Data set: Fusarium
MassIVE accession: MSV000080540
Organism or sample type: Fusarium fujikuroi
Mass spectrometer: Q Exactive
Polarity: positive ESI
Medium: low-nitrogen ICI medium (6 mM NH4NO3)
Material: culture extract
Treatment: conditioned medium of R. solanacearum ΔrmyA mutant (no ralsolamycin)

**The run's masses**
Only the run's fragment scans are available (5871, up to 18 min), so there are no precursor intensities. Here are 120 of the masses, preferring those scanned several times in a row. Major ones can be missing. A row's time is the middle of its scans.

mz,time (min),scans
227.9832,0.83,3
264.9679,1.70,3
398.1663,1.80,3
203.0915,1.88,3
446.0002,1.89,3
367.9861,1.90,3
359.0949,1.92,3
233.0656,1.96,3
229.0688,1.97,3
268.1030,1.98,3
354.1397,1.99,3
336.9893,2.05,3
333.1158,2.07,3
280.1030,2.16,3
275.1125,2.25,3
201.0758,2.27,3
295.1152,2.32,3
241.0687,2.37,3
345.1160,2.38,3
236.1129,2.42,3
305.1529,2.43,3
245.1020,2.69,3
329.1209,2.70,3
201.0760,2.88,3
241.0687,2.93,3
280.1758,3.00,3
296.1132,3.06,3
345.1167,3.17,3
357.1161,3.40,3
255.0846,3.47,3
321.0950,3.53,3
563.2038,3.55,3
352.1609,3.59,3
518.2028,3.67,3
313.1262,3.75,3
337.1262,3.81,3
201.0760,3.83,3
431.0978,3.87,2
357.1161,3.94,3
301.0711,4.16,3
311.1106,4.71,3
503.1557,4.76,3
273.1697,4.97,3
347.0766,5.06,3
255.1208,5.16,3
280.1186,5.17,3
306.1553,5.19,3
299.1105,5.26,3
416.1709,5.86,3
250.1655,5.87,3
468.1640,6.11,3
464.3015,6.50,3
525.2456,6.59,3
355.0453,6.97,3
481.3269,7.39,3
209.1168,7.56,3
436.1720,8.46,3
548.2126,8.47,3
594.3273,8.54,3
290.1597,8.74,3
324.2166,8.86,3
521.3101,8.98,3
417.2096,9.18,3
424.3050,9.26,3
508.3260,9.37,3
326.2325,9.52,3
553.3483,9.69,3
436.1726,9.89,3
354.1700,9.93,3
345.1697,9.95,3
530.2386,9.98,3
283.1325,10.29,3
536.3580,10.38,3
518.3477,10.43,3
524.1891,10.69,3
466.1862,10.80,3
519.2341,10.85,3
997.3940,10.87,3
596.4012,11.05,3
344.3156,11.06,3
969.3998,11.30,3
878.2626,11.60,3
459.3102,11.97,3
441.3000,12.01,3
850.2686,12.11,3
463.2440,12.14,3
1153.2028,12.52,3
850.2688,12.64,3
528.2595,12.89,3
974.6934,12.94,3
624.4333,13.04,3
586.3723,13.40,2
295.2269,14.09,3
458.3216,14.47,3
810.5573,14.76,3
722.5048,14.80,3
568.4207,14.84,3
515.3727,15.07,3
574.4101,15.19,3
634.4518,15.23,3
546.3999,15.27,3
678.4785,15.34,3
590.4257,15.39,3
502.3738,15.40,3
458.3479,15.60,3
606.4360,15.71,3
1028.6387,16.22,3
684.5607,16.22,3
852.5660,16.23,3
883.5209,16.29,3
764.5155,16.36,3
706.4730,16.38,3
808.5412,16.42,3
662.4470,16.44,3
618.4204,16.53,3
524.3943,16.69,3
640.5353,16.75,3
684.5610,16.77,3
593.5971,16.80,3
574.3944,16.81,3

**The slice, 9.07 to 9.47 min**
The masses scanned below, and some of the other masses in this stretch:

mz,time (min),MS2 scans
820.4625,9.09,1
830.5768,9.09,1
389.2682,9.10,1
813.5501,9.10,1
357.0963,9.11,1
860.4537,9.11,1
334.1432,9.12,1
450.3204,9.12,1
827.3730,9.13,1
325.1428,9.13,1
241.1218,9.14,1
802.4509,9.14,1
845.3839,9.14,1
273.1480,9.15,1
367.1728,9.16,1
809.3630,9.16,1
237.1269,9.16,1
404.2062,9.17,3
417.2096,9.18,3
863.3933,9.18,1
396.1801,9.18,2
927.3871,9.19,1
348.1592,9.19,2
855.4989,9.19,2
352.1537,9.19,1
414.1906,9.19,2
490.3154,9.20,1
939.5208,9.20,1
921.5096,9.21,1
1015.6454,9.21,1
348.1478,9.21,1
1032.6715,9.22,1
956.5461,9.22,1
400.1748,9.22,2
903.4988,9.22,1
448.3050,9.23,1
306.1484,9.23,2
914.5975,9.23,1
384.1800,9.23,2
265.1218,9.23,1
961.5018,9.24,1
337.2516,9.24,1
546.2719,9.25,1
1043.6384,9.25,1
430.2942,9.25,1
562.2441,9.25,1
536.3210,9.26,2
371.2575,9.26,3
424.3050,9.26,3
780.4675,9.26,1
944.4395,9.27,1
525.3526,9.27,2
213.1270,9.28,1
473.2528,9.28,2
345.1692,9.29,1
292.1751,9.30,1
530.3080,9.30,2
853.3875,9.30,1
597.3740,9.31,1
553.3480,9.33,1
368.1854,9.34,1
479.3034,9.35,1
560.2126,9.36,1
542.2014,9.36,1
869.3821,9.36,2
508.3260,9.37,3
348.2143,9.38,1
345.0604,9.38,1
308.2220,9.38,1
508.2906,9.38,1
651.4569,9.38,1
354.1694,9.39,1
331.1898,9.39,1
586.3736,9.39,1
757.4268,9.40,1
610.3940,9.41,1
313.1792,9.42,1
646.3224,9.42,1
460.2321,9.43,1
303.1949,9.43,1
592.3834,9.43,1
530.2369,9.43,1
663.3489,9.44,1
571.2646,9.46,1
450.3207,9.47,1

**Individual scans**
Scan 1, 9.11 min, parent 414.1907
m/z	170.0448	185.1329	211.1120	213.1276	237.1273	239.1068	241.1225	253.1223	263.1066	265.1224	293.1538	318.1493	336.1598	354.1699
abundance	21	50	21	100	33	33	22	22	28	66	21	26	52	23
Ion formula C23H28NO6+; adduct and structure open. (p = 1.00).
Peak formulas, by exact mass: 170.0448: C7H8NO4+ | 185.1329: C14H17+ | 211.1120: C15H15O+ | 213.1276: C15H17O+ | 237.1273: C17H17O+ | 239.1068: C16H15O2+ | 241.1225: C16H17O2+ | 253.1223: C17H17O2+ | 263.1066: C18H15O2+ | 265.1224: C18H17O2+ | 293.1538: C20H21O2+ | 318.1493: C21H20NO2+ | 336.1598: C21H22NO3+ (loss of C2H6O3) | 354.1699: C21H24NO4+ (loss of C2H4O2)
Structure candidates for C23H29NO7 [M+H-H2O]+, most likely first: Fusarin F, CC=C(C=C(C)C=C(C)C=CC=C(C)C(=O)C1(O)C(=O)NC2(CCO)OC21)C(=O)OC (0.10) | something else (0.90)

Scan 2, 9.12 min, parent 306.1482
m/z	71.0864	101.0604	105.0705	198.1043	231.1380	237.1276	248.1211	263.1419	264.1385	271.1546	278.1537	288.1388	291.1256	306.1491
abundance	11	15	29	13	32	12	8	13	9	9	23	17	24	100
Tentative composition C20H20NO2+. Possibly formed in the source. (p = 0.77).
Peak formulas, by exact mass: 71.0864: C5H11+ | 101.0604: C5H9O2+ | 105.0705: C8H9+ | 198.1043: C14H14O+• | 237.1276: C17H17O+ (loss of C3H3NO) | 248.1211: C18H16O+• | 264.1385: C18H18NO+ (loss of C2H2O) | 278.1537: C19H20NO+ (loss of CO) | 288.1388: C20H18NO+ (loss of H2O) | 291.1256: C19H17NO2+• | 306.1491: C20H20NO2+ precursor

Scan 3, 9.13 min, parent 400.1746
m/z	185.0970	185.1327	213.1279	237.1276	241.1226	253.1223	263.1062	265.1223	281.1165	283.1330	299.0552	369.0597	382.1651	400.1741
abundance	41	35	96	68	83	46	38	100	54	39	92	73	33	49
C22H26NO6+; most likely C22H25NO6 as [M+H]+. No structure assigned. (p = 0.80).
Peak formulas, by exact mass: 185.0970: C13H13O+ | 185.1327: C14H17+ | 213.1279: C15H17O+ | 237.1276: C17H17O+ | 241.1226: C16H17O2+ | 253.1223: C17H17O2+ | 265.1223: C18H17O2+ | 283.1330: C18H19O3+ | 299.0552: C16H11O6+ | 382.1651: C22H24NO5+ (loss of H2O) | 400.1741: C22H26NO6+ precursor

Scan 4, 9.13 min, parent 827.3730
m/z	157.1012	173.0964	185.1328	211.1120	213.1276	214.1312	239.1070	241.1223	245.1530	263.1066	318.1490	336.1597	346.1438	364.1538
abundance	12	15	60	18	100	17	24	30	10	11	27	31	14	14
Small ions: 157.1012 C12H13+. Formula: undetermined. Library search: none.

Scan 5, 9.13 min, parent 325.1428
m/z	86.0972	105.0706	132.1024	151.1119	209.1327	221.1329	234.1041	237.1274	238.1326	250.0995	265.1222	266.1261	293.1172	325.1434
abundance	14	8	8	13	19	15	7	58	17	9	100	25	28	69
Precursor loses CH4O to 293.1172, C2H4O2 to 265.1222. Small ions: 132.1024 C6H14NO2+, 105.0706 C8H9+, 86.0972 C5H12N+. Formula: undetermined. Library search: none.

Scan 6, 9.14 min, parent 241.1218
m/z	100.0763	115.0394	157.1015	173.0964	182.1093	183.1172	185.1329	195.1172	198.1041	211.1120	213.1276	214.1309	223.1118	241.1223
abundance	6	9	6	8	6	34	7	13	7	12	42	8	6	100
Ion formula C16H17O2+; adduct and structure open. Possibly formed in the source. (p = 0.99).
Peak formulas, by exact mass: 157.1015: C12H13+ (loss of C4H4O2) | 173.0964: C12H13O+ (loss of C4H4O) | 182.1093: C14H14+• | 183.1172: C14H15+ (loss of C2H2O2) | 185.1329: C14H17+ (loss of C2O2) | 195.1172: C15H15+ (loss of CH2O2) | 198.1041: C14H14O+• | 211.1120: C15H15O+ (loss of CH2O) | 213.1276: C15H17O+ (loss of CO) | 223.1118: C16H15O+ (loss of H2O) | 241.1223: C16H17O2+ precursor

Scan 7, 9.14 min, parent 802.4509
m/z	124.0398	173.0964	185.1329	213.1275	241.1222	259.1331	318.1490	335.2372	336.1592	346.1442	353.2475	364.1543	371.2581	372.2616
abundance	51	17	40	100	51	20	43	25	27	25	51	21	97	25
Small ions: 124.0398 C6H6NO2+. Formula: undetermined. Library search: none.

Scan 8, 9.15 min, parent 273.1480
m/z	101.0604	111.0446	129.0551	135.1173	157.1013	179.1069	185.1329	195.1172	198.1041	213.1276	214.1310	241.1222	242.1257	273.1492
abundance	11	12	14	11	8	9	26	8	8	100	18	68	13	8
Ion formula C17H21O3+; adduct and structure open. (p = 0.99).
Peak formulas, by exact mass: 101.0604: C5H9O2+ | 111.0446: C6H7O2+ | 129.0551: C6H9O3+ | 135.1173: C10H15+ | 157.1013: C12H13+ | 179.1069: C11H15O2+ (loss of C6H6O) | 185.1329: C14H17+ (loss of C3H4O3) | 195.1172: C15H15+ (loss of C2H6O3) | 213.1276: C15H17O+ (loss of C2H4O2) | 241.1222: C16H17O2+ (loss of CH4O) | 273.1492: C17H21O3+ precursor

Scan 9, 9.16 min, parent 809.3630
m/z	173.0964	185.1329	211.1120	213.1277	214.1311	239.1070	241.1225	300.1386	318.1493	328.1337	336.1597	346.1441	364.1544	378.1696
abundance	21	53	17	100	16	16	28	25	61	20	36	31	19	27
Formula: undetermined. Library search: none.

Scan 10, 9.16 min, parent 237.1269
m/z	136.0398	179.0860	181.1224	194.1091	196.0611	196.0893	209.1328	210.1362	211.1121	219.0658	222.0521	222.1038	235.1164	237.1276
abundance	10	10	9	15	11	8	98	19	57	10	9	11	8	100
Tentative composition C17H17O+. Possibly formed in the source. (p = 0.80).
Peak formulas, by exact mass: 179.0860: C14H11+ (loss of C3H6O) | 194.1091: C15H14+• | 209.1328: C16H17+ (loss of CO) | 211.1121: C15H15O+ (loss of C2H2) | 222.1038: C16H14O+• | 237.1276: C17H17O+ precursor

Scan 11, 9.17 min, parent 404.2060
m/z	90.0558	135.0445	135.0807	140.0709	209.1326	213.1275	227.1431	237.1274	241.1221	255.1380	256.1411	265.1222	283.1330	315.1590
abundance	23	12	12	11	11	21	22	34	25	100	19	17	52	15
C22H30NO6+; most likely C22H29NO6 as [M+H]+. No structure assigned. (p = 0.86).
Peak formulas, by exact mass: 90.0558: C3H8NO2+ | 135.0445: C8H7O2+ | 135.0807: C9H11O+ | 140.0709: C7H10NO2+ | 209.1326: C16H17+ | 213.1275: C15H17O+ | 227.1431: C16H19O+ | 237.1274: C17H17O+ | 241.1221: C16H17O2+ | 255.1380: C17H19O2+ | 283.1330: C18H19O3+ | 315.1590: C19H23O4+ (loss of C3H7NO2)

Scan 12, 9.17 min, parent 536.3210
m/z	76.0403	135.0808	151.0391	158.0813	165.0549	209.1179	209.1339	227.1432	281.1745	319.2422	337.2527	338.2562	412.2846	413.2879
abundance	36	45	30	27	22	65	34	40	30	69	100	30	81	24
Tentative composition C29H46NO8+. (p = 0.51).
Peak formulas, by exact mass: 76.0403: C2H6NO2+ | 135.0808: C9H11O+ | 151.0391: C8H7O3+ | 158.0813: C7H12NO3+ | 165.0549: C9H9O3+ | 209.1179: C12H17O3+ | 209.1339: C16H17+ | 227.1432: C16H19O+ | 281.1745: C16H25O4+ | 337.2527: C24H33O+ | 412.2846: C26H38NO3+

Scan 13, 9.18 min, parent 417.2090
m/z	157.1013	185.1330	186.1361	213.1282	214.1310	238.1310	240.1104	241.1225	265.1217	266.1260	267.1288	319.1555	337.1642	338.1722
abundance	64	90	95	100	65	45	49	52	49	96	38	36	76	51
Precursor loses C8H13NO5 to 214.1310. Small ions: 157.1013 C12H13+. Formula: undetermined. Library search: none.

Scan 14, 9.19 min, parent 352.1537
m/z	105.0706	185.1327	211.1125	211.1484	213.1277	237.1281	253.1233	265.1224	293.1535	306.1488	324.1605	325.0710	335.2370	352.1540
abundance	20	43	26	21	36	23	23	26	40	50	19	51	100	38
Ion formula C21H22NO4+; adduct and structure open. (p = 0.97).
Peak formulas, by exact mass: 105.0706: C8H9+ | 185.1327: C14H17+ | 211.1125: C15H15O+ | 211.1484: C16H19+ | 213.1277: C15H17O+ | 237.1281: C17H17O+ | 253.1233: C17H17O2+ (loss of C4H5NO2) | 265.1224: C18H17O2+ (loss of C3H5NO2) | 293.1535: C20H21O2+ (loss of CHNO2) | 306.1488: C20H20NO2+ (loss of CH2O2) | 324.1605: C20H22NO3+ (loss of CO) | 352.1540: C21H22NO4+ precursor

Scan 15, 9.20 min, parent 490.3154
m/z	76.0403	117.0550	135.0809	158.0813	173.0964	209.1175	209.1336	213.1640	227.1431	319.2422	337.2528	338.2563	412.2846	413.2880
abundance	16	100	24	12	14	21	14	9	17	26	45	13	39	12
Ion formula C28H44NO6+; adduct and structure open. (p = 0.97). Likely class: Steroids and steroid derivatives.
Peak formulas, by exact mass: 76.0403: C2H6NO2+ | 117.0550: C5H9O3+ | 135.0809: C9H11O+ | 158.0813: C7H12NO3+ | 173.0964: C12H13O+ | 209.1175: C12H17O3+ | 209.1336: C16H17+ | 213.1640: C16H21+ | 227.1431: C16H19O+ | 337.2528: C24H33O+ | 412.2846: C26H38NO3+ (loss of C2H6O3)

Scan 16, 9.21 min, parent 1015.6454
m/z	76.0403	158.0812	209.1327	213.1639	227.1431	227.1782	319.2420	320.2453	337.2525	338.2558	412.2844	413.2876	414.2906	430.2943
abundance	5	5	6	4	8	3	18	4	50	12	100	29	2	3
Tentative composition C56H91N2O14+. (p = 0.82). Likely class: Steroids and steroid derivatives.
Peak formulas, by exact mass: 76.0403: C2H6NO2+ | 158.0812: C7H12NO3+ | 209.1327: C16H17+ | 213.1639: C16H21+ | 227.1431: C16H19O+ | 319.2420: C24H31+ | 337.2525: C24H33O+ | 412.2844: C26H38NO3+
Structure candidates for C28H45NO7 [2M+H]+, most likely first: CC(=O)OC1CCC2(C)C(C1)CC(O)C1C2CC(O)C2(C)C(C(C)CCC(=O)NCC(=O)O)CCC12 (in silico) (0.07) | CC(=O)OC1CC2CC(O)CCC2(C)C2CC(O)C3(C)C(C(C)CCC(=O)NCC(=O)O)CCC3C12 (in silico) (0.05) | CC(=O)OC1CC2C(C(O)CC3CC(O)CCC32C)C2CCC(C(C)CCC(=O)NCC(=O)O)C12C (in silico) (0.03) | something else (0.85)

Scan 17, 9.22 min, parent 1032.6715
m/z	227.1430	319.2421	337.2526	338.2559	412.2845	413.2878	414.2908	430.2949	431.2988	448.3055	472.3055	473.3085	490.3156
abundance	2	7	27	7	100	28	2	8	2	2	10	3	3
C56H94N3O14+; most likely C28H45NO7 as [2M+NH4]+. No structure assigned. (p = 0.85). Likely class: Steroids and steroid derivatives. This ion alone may not settle the call.
Peak formulas, by exact mass: 319.2421: C24H31+ | 412.2845: C26H38NO3+

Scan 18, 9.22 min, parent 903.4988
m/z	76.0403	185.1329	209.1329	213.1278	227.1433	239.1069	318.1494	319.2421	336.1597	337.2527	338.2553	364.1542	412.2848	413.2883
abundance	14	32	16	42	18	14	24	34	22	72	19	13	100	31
Small ions: 76.0403 C2H6NO2+. Formula: undetermined. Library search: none.

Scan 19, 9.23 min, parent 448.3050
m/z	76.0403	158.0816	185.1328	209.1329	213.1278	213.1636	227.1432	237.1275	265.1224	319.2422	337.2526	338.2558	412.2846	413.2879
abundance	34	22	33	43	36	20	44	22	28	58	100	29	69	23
[M+H-H2O]+ of C26H43NO6, probably glycocholic acid, CC(CCC(=O)NCC(=O)O)C1CCC2C3C(O)CC4CC(O)CCC4(C)C3CC(O)C12C. (p = 0.77). Likely class: Steroids and steroid derivatives.
Peak formulas, by exact mass: 76.0403: C2H6NO2+ | 158.0816: C7H12NO3+ from *C(C)CCC(=O)NCC(=O)O | 185.1328: C14H17+ | 209.1329: C16H17+ | 213.1278: C15H17O+ | 213.1636: C16H21+ | 227.1432: C16H19O+ | 237.1275: C17H17O+ | 319.2422: C24H31+ | 337.2526: C24H33O+ | 412.2846: C26H38NO3+ (loss of 2 H2O)
Structure candidates for C26H43NO6 [M+H-H2O]+, most likely first: glycocholic acid, CC(CCC(=O)NCC(=O)O)C1CCC2C3C(O)CC4CC(O)CCC4(C)C3CC(O)C12C (0.77) | CC(CCC(=O)NCC(=O)O)C1CCC2C3(O)CCC4CC(O)CCC4(C)C3CC(O)C12C (0.05) | something else (0.18)

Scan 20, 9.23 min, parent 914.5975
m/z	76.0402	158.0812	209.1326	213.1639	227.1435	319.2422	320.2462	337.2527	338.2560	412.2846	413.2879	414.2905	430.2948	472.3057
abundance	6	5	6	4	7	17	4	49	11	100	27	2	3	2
Tentative composition C52H84NO12+. (p = 0.61).
Peak formulas, by exact mass: 76.0402: C2H6NO2+ | 158.0812: C7H12NO3+ | 209.1326: C16H17+ | 227.1435: C16H19O+ | 319.2422: C24H31+ | 337.2527: C24H33O+ | 412.2846: C26H38NO3+

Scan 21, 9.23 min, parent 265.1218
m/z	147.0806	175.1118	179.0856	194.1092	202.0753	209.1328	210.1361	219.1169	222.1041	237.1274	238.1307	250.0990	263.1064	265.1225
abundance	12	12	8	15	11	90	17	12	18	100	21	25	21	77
Ion formula C18H17O2+; adduct and structure open. Possibly formed in the source. (p = 0.98).
Peak formulas, by exact mass: 147.0806: C10H11O+ | 179.0856: C14H11+ (loss of C4H6O2) | 194.1092: C15H14+• | 209.1328: C16H17+ (loss of C2O2) | 219.1169: C17H15+ (loss of CH2O2) | 222.1041: C16H14O+• | 237.1274: C17H17O+ (loss of CO) | 250.0990: C17H14O2+• | 265.1225: C18H17O2+ precursor

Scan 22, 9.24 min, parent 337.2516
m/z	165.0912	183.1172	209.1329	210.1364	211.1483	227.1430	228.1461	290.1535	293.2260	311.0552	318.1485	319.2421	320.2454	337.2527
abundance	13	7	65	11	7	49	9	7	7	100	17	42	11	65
Tentative composition C24H33O+. A better scan would help confirm this. (p = 0.82).
Peak formulas, by exact mass: 183.1172: C14H15+ | 209.1329: C16H17+ | 211.1483: C16H19+ | 227.1430: C16H19O+ | 319.2421: C24H31+ (loss of H2O) | 337.2527: C24H33O+ precursor
Structure candidates for C24H32O [M+H]+, most likely first: C=CC(O)c1c(CCC(C(=C)C)=C(C)C)c2c(c3c1CC3)CCCC2 (0.10) | C=C1C=C2C(C)=CC3C4CCC(C(C)=O)C4(C)CCC3C2(C)C2CC12 (0.04) | something else (0.86)

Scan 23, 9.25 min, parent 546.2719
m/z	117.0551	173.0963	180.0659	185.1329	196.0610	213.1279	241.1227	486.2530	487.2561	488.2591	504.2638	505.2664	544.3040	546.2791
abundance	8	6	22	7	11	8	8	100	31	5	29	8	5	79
Precursor loses C2H2O to 504.2638, C2H4O2 to 486.2530. Small ions: 117.0551 C5H9O3+. Formula: undetermined. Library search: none.

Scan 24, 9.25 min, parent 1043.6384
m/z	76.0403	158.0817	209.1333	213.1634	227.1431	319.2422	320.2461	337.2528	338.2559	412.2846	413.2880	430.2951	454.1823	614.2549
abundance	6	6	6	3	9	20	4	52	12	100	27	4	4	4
Small ions: 158.0817 C7H12NO3+, 76.0403 C2H6NO2+. Formula: undetermined. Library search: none.

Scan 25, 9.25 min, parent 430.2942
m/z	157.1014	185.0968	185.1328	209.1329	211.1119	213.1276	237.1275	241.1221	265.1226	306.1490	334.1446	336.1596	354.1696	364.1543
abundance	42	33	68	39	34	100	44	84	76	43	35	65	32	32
Tentatively glycocholic acid, CC(CCC(=O)NCC(=O)O)C1CCC2C3C(O)CC4CC(O)CCC4(C)C3CC(O)C12C or a related isomer (C26H43NO6, [M+H-2H2O]+). Much of the strong signal is not assigned to this ion.

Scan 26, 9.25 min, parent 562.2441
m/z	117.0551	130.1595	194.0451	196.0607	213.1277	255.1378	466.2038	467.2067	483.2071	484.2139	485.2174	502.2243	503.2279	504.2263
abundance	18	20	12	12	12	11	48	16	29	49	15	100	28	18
Precursor loses C2H4O2 to 502.2243. Small ions: 130.1595 C8H20N+, 117.0551 C5H9O3+. Formula: undetermined. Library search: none.

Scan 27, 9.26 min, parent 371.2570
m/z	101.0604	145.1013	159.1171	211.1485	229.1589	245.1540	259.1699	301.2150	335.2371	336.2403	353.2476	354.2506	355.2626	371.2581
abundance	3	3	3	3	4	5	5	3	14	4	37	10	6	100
Ion formula C24H35O3+; adduct and structure open. (p = 1.00). Likely class: Steroids and steroid derivatives. Possibly formed in the source.
Peak formulas, by exact mass: 101.0604: C5H9O2+ | 145.1013: C11H13+ | 159.1171: C12H15+ | 211.1485: C16H19+ | 229.1589: C16H21O+ | 245.1540: C16H21O2+ | 259.1699: C17H23O2+ | 335.2371: C24H31O+ (loss of 2 H2O) | 353.2476: C24H33O2+ (loss of H2O) | 371.2581: C24H35O3+ precursor

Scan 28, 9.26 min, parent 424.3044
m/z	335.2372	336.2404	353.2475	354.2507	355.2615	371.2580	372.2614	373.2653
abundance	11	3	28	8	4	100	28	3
Likely 3-Dehydrocholic acid, CC(CCC(=O)O)C1CCC2C3C(O)CC4CC(=O)CCC4(C)C3CC(O)C12C or a close isomer (C24H38O5, [M+NH4]+). (p = 0.86). Likely class: Steroids and steroid derivatives.
Peak formulas, by exact mass: 335.2372: C24H31O+ | 353.2475: C24H33O2+ | 371.2580: C24H35O3+ (loss of 2 H2O + NH3)
Structure candidates for C24H38O5 [M+NH4]+, most likely first: 3-Dehydrocholic acid, CC(CCC(=O)O)C1CCC2C3C(O)CC4CC(=O)CCC4(C)C3CC(O)C12C (0.31) | something else (0.69)

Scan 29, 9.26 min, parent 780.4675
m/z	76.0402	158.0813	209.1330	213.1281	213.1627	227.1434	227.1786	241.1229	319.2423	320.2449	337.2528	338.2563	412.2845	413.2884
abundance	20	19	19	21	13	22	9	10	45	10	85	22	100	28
Small ions: 76.0402 C2H6NO2+. Formula: undetermined. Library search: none.

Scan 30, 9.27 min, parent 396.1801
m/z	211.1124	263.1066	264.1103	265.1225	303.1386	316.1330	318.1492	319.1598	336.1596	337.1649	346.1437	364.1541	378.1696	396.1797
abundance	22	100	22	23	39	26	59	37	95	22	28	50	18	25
C23H26NO5+; most likely C23H25NO5 as [M+H]+. No structure assigned. (p = 0.80).
Peak formulas, by exact mass: 211.1124: C15H15O+ | 263.1066: C18H15O2+ | 265.1225: C18H17O2+ | 303.1386: C21H19O2+ (loss of C2H7NO3) | 316.1330: C21H18NO2+ | 318.1492: C21H20NO2+ (loss of C2H6O3) | 336.1596: C21H22NO3+ (loss of C2H4O2) | 346.1437: C22H20NO3+ | 364.1541: C22H22NO4+ (loss of CH4O) | 396.1797: C23H26NO5+ precursor

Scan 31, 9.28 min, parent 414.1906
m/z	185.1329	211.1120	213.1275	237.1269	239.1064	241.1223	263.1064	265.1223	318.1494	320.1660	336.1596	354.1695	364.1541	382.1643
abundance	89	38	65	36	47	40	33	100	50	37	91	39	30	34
C23H28NO6+; most likely C23H27NO6 as [M+H]+. No structure assigned. (p = 0.80).
Peak formulas, by exact mass: 185.1329: C14H17+ | 211.1120: C15H15O+ | 213.1275: C15H17O+ | 241.1223: C16H17O2+ | 263.1064: C18H15O2+ | 265.1223: C18H17O2+ | 318.1494: C21H20NO2+ | 320.1660: C21H22NO2+ (loss of C2H6O4) | 336.1596: C21H22NO3+ (loss of C2H6O3) | 364.1541: C22H22NO4+

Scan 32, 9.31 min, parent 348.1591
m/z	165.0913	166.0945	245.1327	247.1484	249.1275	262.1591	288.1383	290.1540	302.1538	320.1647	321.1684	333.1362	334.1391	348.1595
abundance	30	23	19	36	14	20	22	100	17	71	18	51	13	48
Tentative composition C22H22NO3+. (p = 0.65).
Peak formulas, by exact mass: 165.0913: C10H13O2+ | 245.1327: C19H17+ | 247.1484: C19H19+ | 249.1275: C18H17O+ (loss of C4H5NO2) | 262.1591: C19H20N+ (loss of C3H2O3) | 288.1383: C20H18NO+ (loss of C2H4O2) | 290.1540: C20H20NO+ (loss of C2H2O2) | 302.1538: C21H20NO+ (loss of CH2O2) | 320.1647: C21H22NO2+ (loss of CO) | 333.1362: C21H19NO3+• | 348.1595: C22H22NO3+ precursor

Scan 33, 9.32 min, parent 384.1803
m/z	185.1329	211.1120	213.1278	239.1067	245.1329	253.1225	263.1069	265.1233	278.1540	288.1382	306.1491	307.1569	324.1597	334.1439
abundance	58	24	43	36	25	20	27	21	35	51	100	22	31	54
Ion formula C22H26NO5+; adduct and structure open. (p = 0.97).
Peak formulas, by exact mass: 185.1329: C14H17+ | 211.1120: C15H15O+ | 213.1278: C15H17O+ | 239.1067: C16H15O2+ | 245.1329: C19H17+ | 253.1225: C17H17O2+ | 263.1069: C18H15O2+ | 265.1233: C18H17O2+ | 278.1540: C19H20NO+ | 288.1382: C20H18NO+ | 306.1491: C20H20NO2+ (loss of C2H6O3) | 307.1569: C20H21NO2+• | 324.1597: C20H22NO3+ (loss of C2H4O2) | 334.1439: C21H20NO3+

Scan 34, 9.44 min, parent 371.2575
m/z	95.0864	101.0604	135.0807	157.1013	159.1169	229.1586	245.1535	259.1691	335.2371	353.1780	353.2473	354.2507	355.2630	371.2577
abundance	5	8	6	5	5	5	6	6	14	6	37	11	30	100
Ion formula C24H35O3+; adduct and structure open. (p = 1.00). Likely class: Steroids and steroid derivatives.
Peak formulas, by exact mass: 95.0864: C7H11+ | 101.0604: C5H9O2+ | 135.0807: C9H11O+ | 157.1013: C12H13+ | 159.1169: C12H15+ | 229.1586: C16H21O+ | 245.1535: C16H21O2+ | 259.1691: C17H23O2+ | 335.2371: C24H31O+ (loss of 2 H2O) | 353.2473: C24H33O2+ (loss of H2O) | 371.2577: C24H35O3+ precursor

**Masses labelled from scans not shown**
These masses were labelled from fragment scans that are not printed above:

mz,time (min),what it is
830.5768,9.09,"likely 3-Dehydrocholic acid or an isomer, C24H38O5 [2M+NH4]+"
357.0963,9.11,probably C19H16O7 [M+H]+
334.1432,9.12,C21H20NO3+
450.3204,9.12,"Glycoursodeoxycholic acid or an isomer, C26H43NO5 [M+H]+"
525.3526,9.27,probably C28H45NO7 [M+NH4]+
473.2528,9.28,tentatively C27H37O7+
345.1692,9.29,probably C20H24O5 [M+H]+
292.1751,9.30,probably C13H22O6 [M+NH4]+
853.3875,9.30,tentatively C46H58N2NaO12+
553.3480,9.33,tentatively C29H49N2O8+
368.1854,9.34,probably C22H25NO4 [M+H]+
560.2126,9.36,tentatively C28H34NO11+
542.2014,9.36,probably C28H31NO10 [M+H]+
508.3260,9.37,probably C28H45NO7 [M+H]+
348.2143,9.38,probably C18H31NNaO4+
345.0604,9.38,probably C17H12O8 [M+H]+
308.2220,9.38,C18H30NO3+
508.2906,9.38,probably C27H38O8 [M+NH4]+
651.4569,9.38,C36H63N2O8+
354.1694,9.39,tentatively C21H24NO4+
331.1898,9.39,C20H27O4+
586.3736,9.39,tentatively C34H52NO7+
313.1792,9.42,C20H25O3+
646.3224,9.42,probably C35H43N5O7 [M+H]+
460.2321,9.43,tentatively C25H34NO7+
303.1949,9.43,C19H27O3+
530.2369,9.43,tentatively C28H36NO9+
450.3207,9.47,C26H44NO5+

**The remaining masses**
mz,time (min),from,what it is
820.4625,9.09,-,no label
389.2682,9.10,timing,probably [M+H-H2O]+ of the molecule that gives 830.5768 (likely 3-Dehydrocholic acid or an isomer)
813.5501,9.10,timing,probably [2M+H]+ of the molecule that gives 830.5768 (likely 3-Dehydrocholic acid or an isomer)
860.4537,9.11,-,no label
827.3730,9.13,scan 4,no label
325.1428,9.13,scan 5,no label
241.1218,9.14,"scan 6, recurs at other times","C16H17O2+ (perhaps background, or a peak's tail)"
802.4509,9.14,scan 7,no label
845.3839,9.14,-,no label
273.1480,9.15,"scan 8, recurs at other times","C17H21O3+ (perhaps background, or a peak's tail)"
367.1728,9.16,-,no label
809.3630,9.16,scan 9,no label
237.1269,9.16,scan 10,tentatively C17H17O+
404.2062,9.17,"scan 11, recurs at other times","probably C22H29NO6 [M+H]+ (perhaps background, or a peak's tail)"
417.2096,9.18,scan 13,no label
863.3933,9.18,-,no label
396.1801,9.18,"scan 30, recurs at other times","probably C23H25NO5 [M+H]+ (perhaps background, or a peak's tail)"
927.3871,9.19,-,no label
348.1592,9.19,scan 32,tentatively C22H22NO3+
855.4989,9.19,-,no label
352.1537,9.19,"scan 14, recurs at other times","C21H22NO4+ (perhaps background, or a peak's tail)"
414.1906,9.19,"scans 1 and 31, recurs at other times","probably C23H27NO6 [M+H]+ (perhaps background, or a peak's tail)"
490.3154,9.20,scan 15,C28H44NO6+
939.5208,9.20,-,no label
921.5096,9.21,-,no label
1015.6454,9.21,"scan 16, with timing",probably [2M+H]+ of the molecule that gives 525.3526 (C28H45NO7)
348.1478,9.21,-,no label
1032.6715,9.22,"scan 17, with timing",probably [2M+NH4]+ of the molecule that gives 525.3526 (C28H45NO7)
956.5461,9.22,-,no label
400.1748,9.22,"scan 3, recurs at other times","probably C22H25NO6 [M+H]+ (perhaps background, or a peak's tail)"
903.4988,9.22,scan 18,no label
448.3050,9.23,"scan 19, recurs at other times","likely glycocholic acid, C26H43NO6 [M+H-H2O]+ (perhaps background, or a peak's tail)"
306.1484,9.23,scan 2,tentatively C20H20NO2+
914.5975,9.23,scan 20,tentatively C52H84NO12+
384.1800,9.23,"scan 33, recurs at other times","C22H26NO5+ (perhaps background, or a peak's tail)"
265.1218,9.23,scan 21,C18H17O2+
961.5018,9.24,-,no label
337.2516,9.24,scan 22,tentatively C24H33O+
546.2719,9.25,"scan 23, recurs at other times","no label (perhaps background, or a peak's tail)"
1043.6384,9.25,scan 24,no label
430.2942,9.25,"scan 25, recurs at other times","tentatively glycocholic acid or an isomer, C26H43NO6 [M+H-2H2O]+ (the spectrum may be mixed) (perhaps background, or a peak's tail)"
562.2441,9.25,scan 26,no label
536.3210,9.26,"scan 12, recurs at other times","tentatively C29H46NO8+ (perhaps background, or a peak's tail)"
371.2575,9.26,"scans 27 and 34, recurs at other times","C24H35O3+ (perhaps background, or a peak's tail)"
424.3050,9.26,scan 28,"likely 3-Dehydrocholic acid or an isomer, C24H38O5 [M+NH4]+"
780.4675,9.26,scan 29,no label
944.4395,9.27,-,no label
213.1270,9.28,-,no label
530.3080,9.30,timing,probably [M+Na]+ of the molecule that gives 508.3260 (C28H45NO7)
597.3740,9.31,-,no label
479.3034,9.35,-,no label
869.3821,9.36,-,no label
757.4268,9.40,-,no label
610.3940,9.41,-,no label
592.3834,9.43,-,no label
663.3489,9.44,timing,probably [M+NH4]+ of the molecule that gives 646.3224 (C35H43N5O7)
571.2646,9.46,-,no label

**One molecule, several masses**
- At 9.09 min, 3 masses probably come from one molecule, likely 3-Dehydrocholic acid or an isomer (C24H38O5): 830.5768 [2M+NH4]+, 389.2682 [M+H-H2O]+ and 813.5501 [2M+H]+.
- At 9.27 min, 3 masses probably come from one molecule, C28H45NO7: 525.3526 [M+NH4]+, 1015.6454 [2M+H]+ and 1032.6715 [2M+NH4]+.
- At 9.37 min, 2 masses probably come from one molecule, C28H45NO7: 508.3260 [M+H]+ and 530.3080 [M+Na]+.
- At 9.42 min, 2 masses probably come from one molecule, C35H43N5O7: 646.3224 [M+H]+ and 663.3489 [M+NH4]+.